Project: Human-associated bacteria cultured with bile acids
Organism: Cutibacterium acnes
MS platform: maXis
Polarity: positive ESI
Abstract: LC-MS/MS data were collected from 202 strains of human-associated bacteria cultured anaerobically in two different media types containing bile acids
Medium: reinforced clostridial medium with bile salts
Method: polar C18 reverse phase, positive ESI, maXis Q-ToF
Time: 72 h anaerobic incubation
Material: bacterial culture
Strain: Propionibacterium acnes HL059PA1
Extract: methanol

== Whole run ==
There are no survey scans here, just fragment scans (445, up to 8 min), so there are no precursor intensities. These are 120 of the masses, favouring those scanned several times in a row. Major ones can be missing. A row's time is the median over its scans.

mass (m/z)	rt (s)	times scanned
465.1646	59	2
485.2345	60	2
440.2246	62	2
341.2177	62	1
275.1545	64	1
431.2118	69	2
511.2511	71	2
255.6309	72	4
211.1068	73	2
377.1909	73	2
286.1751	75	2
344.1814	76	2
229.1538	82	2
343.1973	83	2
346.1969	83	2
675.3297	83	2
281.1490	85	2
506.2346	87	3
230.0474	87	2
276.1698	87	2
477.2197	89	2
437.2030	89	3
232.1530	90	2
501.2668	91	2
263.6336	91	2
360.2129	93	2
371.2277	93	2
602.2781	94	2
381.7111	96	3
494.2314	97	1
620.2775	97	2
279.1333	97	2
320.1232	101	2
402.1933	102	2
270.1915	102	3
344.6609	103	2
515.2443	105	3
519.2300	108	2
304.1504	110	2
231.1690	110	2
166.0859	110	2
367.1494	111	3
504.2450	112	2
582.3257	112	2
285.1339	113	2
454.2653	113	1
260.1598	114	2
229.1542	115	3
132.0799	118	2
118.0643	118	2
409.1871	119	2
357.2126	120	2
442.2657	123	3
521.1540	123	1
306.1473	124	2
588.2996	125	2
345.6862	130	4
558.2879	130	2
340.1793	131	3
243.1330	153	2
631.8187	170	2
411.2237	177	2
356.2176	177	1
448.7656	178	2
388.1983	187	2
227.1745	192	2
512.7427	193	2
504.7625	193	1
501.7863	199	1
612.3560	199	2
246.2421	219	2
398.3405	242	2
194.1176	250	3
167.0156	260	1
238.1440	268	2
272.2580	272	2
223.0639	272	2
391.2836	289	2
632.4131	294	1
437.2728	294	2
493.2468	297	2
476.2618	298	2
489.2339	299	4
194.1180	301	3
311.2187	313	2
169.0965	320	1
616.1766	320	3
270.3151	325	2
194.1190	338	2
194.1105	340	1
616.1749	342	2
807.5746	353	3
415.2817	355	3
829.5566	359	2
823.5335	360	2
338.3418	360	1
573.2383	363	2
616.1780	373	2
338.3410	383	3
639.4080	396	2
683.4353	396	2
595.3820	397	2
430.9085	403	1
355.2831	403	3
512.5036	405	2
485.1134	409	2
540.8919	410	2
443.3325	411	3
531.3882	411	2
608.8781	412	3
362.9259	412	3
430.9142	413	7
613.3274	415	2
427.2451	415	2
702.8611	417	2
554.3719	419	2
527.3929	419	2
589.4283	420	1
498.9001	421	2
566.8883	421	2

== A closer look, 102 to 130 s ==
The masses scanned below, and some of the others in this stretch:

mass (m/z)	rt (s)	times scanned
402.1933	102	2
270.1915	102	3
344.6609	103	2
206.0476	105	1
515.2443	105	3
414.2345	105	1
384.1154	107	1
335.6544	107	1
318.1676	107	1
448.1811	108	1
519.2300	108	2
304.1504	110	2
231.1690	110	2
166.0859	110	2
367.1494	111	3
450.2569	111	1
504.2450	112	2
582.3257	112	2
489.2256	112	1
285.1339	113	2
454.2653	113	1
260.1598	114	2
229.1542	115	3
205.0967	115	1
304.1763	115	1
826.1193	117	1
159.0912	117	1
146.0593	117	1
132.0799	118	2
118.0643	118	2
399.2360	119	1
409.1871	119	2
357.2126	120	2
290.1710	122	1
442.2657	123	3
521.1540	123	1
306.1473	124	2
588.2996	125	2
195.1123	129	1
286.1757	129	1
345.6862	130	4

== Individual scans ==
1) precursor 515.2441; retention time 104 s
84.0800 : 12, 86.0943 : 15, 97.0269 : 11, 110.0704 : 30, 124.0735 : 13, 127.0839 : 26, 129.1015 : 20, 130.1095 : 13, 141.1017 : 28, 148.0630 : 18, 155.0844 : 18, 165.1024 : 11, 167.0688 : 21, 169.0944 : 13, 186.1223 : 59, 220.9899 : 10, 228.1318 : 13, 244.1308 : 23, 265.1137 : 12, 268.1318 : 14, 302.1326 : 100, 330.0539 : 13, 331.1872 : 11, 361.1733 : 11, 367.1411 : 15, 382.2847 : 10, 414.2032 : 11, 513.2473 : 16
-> Ion formula probably C21H35N6O9+. A better scan would help confirm this.
Fragment ions: 84.0800: C5H10N+; 97.0269: C3H3N3O+•; 110.0704: C5H8N3+; 124.0735: C5H8N4+•; 129.1015: C6H13N2O+; 141.1017: C7H13N2O+; 148.0630: C8H8N2O+•; 165.1024: C9H13N2O+; 167.0688: C7H9N3O2+•; 228.1318: C8H16N6O2+•; 265.1137: C8H17N4O6+; 330.0539: C9H10N6O8+•; 367.1411: C19H19N4O4+; 414.2032: C20H26N6O4+•
Possible structures for C21H34N6O9 [M+H]+ (probability): CC(C)C(NC(=O)C(N)CC(N)=O)C(=O)N1CCCC1C(=O)NCC(=O)NC(CCC(=O)O)C(=O)O (in silico) (11%); something else (89%)

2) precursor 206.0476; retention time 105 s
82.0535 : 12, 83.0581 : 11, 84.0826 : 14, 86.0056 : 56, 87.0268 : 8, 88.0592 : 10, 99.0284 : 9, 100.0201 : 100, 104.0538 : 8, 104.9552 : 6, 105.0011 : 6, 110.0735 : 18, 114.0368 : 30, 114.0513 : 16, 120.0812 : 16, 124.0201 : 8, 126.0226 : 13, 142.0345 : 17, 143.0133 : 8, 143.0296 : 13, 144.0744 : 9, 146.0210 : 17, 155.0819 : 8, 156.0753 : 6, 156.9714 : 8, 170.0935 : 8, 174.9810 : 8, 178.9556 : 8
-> Ion formula probably C7H12NO4S+.

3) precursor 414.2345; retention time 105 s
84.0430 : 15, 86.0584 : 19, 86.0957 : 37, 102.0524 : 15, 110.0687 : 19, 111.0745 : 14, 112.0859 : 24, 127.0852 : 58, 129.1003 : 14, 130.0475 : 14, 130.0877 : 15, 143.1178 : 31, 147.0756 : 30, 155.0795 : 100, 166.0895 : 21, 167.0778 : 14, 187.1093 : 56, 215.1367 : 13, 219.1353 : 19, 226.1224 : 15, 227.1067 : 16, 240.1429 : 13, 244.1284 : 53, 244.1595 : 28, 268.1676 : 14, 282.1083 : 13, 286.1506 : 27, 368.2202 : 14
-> Ion formula probably C18H32N5O6+.
Fragment ions: 86.0957: C5H12N+; 112.0859: C5H10N3+; 143.1178: C7H15N2O+; 147.0756: C5H11N2O3+; 155.0795: C5H9N5O+•; 187.1093: C11H13N3+•; 219.1353: C12H17N3O+•; 226.1224: C15H16NO+; 227.1067: C15H15O2+; 244.1284: C10H18N3O4+; 282.1083: C12H16N3O5+; 286.1506: C11H20N5O4+
Possible structures for C18H31N5O6 [M+H]+ (probability): CC(C)CC(NC(=O)CNC(=O)C1CCCN1)C(=O)NC(CCC(N)=O)C(=O)O (14%); CCC(C)C(N)C(=O)NCC(=O)N1CCCC1C(=O)NC(CCC(N)=O)C(=O)O (in silico) (4%); something else (82%)

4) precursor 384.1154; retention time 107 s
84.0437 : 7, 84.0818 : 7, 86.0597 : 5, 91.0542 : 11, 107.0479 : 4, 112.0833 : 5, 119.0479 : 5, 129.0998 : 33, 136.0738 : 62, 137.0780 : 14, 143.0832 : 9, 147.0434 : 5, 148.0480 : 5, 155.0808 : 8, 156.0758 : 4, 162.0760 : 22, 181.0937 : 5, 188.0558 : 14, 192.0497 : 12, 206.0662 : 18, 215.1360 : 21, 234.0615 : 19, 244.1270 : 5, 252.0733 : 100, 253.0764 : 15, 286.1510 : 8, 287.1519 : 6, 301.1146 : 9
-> [M+H]+ of C14H17N5O8, probably S-N6-succinyladenosine, O=C(O)CC(Nc1ncnc2c1ncn2C1OC(CO)C(O)C1O)C(=O)O. Likely class: Purine nucleosides.
Fragment ions: 84.0437: C4H6NO+; 86.0597: C4H8NO+; 91.0542: C7H7+; 147.0434: C9H7O2+; 155.0808: C7H11N2O2+; 156.0758: C6H10N3O2+; 162.0760: C6H12NO4+; 181.0937: C4H13N4O4+; 192.0497: C6H10NO6+; 252.0733: C9H10N5O4+ from *n1cnc2c(NC(CC(=O)O)C(=O)O)ncnc21; 301.1146: C11H17N4O6+ loss of C3HNO2
Possible structures for C14H17N5O8 [M+H]+ (probability): S-N6-succinyladenosine, O=C(O)CC(Nc1ncnc2c1ncn2C1OC(CO)C(O)C1O)C(=O)O (78%); something else (22%)

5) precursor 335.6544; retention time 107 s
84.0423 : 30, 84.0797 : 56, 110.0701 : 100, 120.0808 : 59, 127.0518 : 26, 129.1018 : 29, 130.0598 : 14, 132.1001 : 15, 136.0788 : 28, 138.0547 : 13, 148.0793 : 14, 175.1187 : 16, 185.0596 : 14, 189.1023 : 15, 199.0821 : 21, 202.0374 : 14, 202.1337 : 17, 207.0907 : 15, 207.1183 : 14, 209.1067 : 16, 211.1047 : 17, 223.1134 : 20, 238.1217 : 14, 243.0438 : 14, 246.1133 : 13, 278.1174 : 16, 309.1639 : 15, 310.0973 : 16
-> Low-mass fragments fit 120.0808 C8H10N+. Often a marker: 120.0808 (phenylalanine immonium); isomers are possible. Formula: undetermined. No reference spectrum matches.

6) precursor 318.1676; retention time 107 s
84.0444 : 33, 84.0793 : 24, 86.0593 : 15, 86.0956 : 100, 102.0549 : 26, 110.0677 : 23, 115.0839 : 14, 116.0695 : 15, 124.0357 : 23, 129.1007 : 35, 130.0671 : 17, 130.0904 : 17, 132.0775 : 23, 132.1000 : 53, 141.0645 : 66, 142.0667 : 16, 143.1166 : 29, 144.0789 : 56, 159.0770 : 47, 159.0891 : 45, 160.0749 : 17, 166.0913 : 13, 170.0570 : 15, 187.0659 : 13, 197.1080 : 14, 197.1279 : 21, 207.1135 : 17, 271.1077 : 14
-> C13H24N3O6+; most likely C13H23N3O6 as [M+H]+. No structure assigned. A better scan would help confirm this.
Fragment ions: 84.0444: C4H6NO+; 86.0593: C4H8NO+; 86.0956: C5H12N+; 102.0549: C4H8NO2+; 132.0775: C4H10N3O2+; 159.0770: C6H11N2O3+; 160.0749: C10H10NO+; 197.1279: C10H17N2O2+; 207.1135: C11H15N2O2+
Possible structures for C13H23N3O6 [M+H]+ (probability): Gly-Glu-Leu, CC(C)CC(NC(=O)C(CCC(=O)O)NC(=O)CN)C(=O)O (9%); Gly-Glu-Ile, CCC(C)C(NC(=O)C(CCC(=O)O)NC(=O)CN)C(=O)O (6%); something else (85%)

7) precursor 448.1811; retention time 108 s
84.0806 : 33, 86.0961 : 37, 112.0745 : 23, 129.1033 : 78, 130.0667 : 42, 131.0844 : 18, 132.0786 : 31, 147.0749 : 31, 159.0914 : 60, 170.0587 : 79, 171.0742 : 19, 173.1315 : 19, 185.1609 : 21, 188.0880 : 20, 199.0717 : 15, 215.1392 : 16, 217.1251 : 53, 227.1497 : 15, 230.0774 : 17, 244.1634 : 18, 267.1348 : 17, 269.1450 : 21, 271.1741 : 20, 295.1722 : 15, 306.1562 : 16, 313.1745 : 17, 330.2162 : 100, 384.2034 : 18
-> Ion formula probably C20H26N5O7+. A better scan would help confirm this.

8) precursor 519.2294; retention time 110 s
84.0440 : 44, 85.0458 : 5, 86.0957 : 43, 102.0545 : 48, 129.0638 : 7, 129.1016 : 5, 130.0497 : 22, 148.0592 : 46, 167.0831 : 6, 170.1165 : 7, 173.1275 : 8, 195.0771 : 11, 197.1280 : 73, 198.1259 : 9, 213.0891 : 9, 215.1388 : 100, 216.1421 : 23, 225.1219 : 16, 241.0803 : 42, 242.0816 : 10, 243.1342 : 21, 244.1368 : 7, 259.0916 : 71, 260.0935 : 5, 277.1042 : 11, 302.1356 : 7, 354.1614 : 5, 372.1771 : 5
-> C21H35N4O11+; most likely C21H34N4O11 as [M+H]+. No structure assigned. Likely class: Polypeptides.
Fragment ions: 84.0440: C4H6NO+; 86.0957: C5H12N+; 102.0545: C4H8NO2+; 129.1016: C6H13N2O+; 130.0497: C5H8NO3+; 173.1275: C8H17N2O2+; 195.0771: C9H11N2O3+; 197.1280: C10H17N2O2+; 215.1388: C10H19N2O3+; 243.1342: C11H19N2O4+; 259.0916: C10H15N2O6+; 277.1042: C10H17N2O7+; 302.1356: C12H20N3O6+; 372.1771: C16H26N3O7+
Possible structures for C21H34N4O11 [M+H]+ (probability): CC(C)CC(NC(=O)C(N)CCC(=O)O)C(=O)NC(CCC(=O)O)C(=O)NC(CCC(=O)O)C(=O)O (in silico) (15%); something else (85%)

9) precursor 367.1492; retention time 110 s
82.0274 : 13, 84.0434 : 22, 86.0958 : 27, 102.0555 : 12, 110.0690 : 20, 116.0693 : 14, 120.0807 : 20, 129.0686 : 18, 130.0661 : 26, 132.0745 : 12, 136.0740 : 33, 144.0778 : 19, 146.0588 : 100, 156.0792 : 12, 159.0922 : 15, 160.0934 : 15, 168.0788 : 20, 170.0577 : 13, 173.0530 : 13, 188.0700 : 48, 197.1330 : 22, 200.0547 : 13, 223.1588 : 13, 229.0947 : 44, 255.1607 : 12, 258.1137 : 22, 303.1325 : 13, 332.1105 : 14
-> C17H23N2O7+; most likely C17H22N2O7 as [M+H]+. No structure assigned.
Fragment ions: 86.0958: C5H12N+; 102.0555: C4H8NO2+; 120.0807: C8H10N+; 130.0661: C9H8N+; 159.0922: C10H11N2+; 168.0788: C9H12O3+•; 170.0577: C8H10O4+•; 188.0700: C11H10NO2+; 197.1330: C15H17+; 200.0547: C8H10NO5+; 229.0947: C10H15NO5+•; 258.1137: C15H16NO3+; 303.1325: C16H19N2O4+ loss of CH2O2 + H2O
Possible structures for C17H22N2O7 [M+H]+ (probability): 1-beta-D-Glucopyranosyl-L-tryptophan, NC(Cc1cn(C2OC(CO)C(O)C(O)C2O)c2ccccc12)C(=O)O (47%); something else (53%)

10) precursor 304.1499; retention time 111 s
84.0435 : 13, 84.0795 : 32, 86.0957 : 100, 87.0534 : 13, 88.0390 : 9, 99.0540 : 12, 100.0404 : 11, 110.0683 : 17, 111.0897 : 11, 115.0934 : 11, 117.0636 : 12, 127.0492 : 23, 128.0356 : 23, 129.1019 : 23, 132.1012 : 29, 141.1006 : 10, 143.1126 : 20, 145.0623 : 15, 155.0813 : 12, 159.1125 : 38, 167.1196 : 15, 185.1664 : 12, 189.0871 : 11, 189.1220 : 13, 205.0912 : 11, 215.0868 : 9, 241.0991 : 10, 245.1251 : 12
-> Ion formula probably C12H22N3O6+.

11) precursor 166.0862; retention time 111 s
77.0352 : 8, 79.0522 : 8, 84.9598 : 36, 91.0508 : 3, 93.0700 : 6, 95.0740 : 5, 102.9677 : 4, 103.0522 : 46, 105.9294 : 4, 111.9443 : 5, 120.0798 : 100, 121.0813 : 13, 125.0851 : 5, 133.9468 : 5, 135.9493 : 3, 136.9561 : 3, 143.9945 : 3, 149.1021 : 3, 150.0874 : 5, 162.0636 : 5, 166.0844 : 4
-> [M+H]+ of C9H11NO2, probably Phenylalanine, NC(Cc1ccccc1)C(=O)O. A better scan would help confirm this.
Fragment ions: 93.0700: C7H9+ from *Cc1ccccc1; 120.0798: C8H10N+ phenylalanine immonium; 166.0844: C9H12NO2+ (precursor)
Possible structures for C9H11NO2 [M+H]+ (probability): Phenylalanine, NC(Cc1ccccc1)C(=O)O (81%); something else (19%)

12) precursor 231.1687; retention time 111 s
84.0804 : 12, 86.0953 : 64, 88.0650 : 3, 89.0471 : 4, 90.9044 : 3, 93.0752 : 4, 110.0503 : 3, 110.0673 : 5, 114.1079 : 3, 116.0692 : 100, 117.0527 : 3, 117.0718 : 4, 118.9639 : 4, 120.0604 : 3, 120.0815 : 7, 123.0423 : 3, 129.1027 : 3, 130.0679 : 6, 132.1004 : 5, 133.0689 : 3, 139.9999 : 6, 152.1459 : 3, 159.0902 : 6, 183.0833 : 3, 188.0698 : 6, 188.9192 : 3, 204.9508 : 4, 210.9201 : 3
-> Low-mass fragments fit 84.0804 C5H10N+. Formula: undetermined. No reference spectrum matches.

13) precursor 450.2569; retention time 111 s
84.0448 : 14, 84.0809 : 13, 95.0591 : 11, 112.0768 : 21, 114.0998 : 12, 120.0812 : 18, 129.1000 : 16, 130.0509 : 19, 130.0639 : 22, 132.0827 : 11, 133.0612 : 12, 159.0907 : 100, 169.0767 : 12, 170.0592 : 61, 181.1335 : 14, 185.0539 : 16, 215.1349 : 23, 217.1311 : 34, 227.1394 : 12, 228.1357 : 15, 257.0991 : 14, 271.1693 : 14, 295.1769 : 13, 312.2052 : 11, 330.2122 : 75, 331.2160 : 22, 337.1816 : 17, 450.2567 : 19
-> Low-mass fragments fit 120.0812 C8H10N+, 84.0809 C5H10N+, 84.0448 C4H6NO+. Often a marker: 120.0812 (phenylalanine immonium); isomers are possible. Formula: undetermined. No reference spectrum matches.

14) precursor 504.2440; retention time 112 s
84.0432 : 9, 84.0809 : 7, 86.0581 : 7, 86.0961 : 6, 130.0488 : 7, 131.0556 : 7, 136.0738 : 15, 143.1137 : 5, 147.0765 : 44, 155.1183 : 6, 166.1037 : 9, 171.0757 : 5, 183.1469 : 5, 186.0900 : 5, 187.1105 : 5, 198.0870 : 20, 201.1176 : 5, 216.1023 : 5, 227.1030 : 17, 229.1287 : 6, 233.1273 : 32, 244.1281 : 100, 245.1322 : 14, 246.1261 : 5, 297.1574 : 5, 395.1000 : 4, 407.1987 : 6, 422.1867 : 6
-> C24H34N5O7+; most likely C24H33N5O7 as [M+H]+. No structure assigned. Likely class: Polypeptides.
Fragment ions: 84.0809: C5H10N+; 86.0961: C5H12N+; 147.0765: C5H11N2O3+; 155.1183: C8H15N2O+; 171.0757: C7H11N2O3+; 198.0870: C8H12N3O3+; 216.1023: C13H14NO2+; 227.1030: C10H15N2O4+; 229.1287: C9H17N4O3+; 244.1281: C10H18N3O4+
Possible structures for C24H33N5O7 [M+H]+ (probability): NC(=O)CCC(NC(=O)C1CCCN1C(=O)C(Cc1ccc(O)cc1)NC(=O)C1CCCN1)C(=O)O (in silico) (21%); something else (79%)

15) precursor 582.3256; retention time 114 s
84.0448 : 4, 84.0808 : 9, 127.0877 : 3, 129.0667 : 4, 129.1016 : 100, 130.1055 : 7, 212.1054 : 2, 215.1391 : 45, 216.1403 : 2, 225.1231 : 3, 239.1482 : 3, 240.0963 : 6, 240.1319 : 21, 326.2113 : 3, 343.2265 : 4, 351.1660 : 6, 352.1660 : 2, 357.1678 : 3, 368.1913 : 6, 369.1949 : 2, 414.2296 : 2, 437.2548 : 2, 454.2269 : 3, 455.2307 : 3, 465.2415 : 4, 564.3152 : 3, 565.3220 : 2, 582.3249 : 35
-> C26H44N7O8+; most likely C26H43N7O8 as [M+H]+. No structure assigned. Likely class: Polypeptides.
Fragment ions: 84.0808: C5H10N+; 129.0667: C5H9N2O2+; 129.1016: C6H13N2O+; 215.1391: C10H19N2O3+; 351.1660: C16H23N4O5+; 368.1913: C16H26N5O5+; 582.3249: C26H44N7O8+ (precursor)

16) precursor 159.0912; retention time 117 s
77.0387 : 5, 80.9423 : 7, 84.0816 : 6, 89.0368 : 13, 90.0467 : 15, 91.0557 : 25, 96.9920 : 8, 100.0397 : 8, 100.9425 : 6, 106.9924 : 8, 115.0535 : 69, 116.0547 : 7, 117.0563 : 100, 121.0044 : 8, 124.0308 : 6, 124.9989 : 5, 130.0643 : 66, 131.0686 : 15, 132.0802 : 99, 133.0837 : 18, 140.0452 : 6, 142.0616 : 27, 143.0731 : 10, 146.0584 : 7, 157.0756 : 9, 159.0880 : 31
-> C10H11N2+; most likely C10H10N2 as [M+H]+. No structure assigned. Likely class: Indoles and derivatives.
Fragment ions: 77.0387: C6H5+ loss of C4H6N2; 90.0467: C7H6+•; 115.0535: C9H7+ loss of CH4N2; 117.0563: C8H7N+•; 130.0643: C9H8N+ loss of CH3N; 132.0802: C9H10N+ loss of HCN
Possible structures for C10H10N2 [M+H]+ (probability): 1,2,3,4-tetrahydropyrrolo[2,3-b]indole, c1ccc2c3c([nH]c2c1)NCC3 (39%); 3-(aziridin-2-yl)-1H-indole, c1ccc2c(C3CN3)c[nH]c2c1 (10%); 2-(1H-indol-3-yl)ethanimine, N=CCc1c[nH]c2ccccc12 (6%); something else (45%)

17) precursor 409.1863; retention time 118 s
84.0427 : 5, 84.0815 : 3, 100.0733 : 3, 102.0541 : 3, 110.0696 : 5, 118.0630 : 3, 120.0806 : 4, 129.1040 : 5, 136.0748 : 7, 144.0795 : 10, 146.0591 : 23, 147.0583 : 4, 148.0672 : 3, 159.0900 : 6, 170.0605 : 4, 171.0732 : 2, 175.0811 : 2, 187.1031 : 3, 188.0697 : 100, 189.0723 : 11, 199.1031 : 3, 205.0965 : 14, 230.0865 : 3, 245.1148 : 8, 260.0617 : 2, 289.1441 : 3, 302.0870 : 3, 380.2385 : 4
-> The ion is C22H25N4O4+. Likely class: Indoles and derivatives.
Fragment ions: 136.0748: C8H10NO+; 146.0591: C9H8NO+; 170.0605: C11H8NO+; 188.0697: C11H10NO2+; 205.0965: C11H13N2O2+

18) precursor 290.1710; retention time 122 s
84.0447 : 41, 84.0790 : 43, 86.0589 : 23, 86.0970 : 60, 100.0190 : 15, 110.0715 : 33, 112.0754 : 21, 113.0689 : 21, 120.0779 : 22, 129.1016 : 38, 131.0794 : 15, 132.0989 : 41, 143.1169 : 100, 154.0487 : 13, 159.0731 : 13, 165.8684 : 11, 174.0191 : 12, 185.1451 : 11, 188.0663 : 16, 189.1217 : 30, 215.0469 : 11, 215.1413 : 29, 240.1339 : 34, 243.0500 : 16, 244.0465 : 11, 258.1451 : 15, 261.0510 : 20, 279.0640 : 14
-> The ion is C12H24N3O5+.
Fragment ions: 84.0447: C4H6NO+; 86.0970: C5H12N+; 110.0715: C5H8N3+; 112.0754: C6H10NO+; 129.1016: C6H13N2O+; 143.1169: C7H15N2O+; 188.0663: C6H10N3O4+; 240.1339: C11H18N3O3+; 258.1451: C11H20N3O4+ loss of CH4O
Possible structures for C12H23N3O5 [M+H]+ (probability): Thr-Gly-Leu, CC(C)CC(NC(=O)CNC(=O)C(N)C(C)O)C(=O)O (16%); Thr-Gly-Ile, CCC(C)C(NC(=O)CNC(=O)C(N)C(C)O)C(=O)O (8%); Gly-Thr-Leu, CC(C)CC(NC(=O)C(NC(=O)CN)C(C)O)C(=O)O (4%); something else (72%)

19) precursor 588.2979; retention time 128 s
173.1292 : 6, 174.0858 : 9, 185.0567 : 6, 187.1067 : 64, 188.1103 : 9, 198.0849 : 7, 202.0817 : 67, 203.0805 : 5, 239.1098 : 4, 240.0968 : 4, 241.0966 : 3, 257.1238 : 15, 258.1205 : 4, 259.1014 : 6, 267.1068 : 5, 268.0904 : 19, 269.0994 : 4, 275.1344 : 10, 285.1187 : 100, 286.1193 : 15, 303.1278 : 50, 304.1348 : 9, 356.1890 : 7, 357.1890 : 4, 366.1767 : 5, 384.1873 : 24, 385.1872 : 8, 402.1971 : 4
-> C24H42N7O10+; most likely C24H41N7O10 as [M+H]+. No structure assigned. Likely class: Carboxylic acids and derivatives.
Fragment ions: 173.1292: C8H17N2O2+; 202.0817: C7H12N3O4+; 203.0805: C11H11N2O2+; 258.1205: C9H16N5O4+; 259.1014: C8H19O9+; 267.1068: C10H19O8+; 275.1344: C10H19N4O5+; 303.1278: C10H23O10+; 356.1890: C10H26N7O7+; 385.1872: C19H29O8+; 402.1971: C16H28N5O7+

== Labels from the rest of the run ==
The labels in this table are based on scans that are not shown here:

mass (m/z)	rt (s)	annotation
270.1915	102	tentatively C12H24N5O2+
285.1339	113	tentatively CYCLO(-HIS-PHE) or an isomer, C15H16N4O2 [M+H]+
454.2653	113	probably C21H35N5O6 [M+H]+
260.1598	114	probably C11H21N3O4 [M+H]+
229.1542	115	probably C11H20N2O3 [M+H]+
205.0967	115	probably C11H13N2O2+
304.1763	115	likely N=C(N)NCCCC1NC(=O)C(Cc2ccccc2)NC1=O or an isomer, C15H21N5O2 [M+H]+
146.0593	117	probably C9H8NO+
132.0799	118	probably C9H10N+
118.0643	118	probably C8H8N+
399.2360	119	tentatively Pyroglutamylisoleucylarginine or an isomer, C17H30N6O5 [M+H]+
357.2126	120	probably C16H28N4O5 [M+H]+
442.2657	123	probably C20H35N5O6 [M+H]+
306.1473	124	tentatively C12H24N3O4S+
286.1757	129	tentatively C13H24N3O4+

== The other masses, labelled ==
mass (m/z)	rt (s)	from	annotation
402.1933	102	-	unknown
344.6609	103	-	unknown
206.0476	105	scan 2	tentatively C7H12NO4S+
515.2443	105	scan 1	tentatively C21H35N6O9+
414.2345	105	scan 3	tentatively C18H32N5O6+
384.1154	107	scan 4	likely S-N6-succinyladenosine, C14H17N5O8 [M+H]+
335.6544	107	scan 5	unknown
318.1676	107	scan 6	probably C13H23N3O6 [M+H]+
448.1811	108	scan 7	tentatively C20H26N5O7+
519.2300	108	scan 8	probably C21H34N4O11 [M+H]+
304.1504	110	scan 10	tentatively C12H22N3O6+
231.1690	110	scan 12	unknown
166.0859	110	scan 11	likely Phenylalanine, C9H11NO2 [M+H]+
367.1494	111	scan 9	probably C17H22N2O7 [M+H]+
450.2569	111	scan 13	unknown
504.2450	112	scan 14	probably C24H33N5O7 [M+H]+
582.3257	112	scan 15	probably C26H43N7O8 [M+H]+
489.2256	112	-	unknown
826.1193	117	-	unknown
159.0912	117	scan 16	probably C10H10N2 [M+H]+
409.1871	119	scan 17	C22H25N4O4+
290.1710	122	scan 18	C12H24N3O5+
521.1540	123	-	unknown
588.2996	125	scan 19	probably C24H41N7O10 [M+H]+
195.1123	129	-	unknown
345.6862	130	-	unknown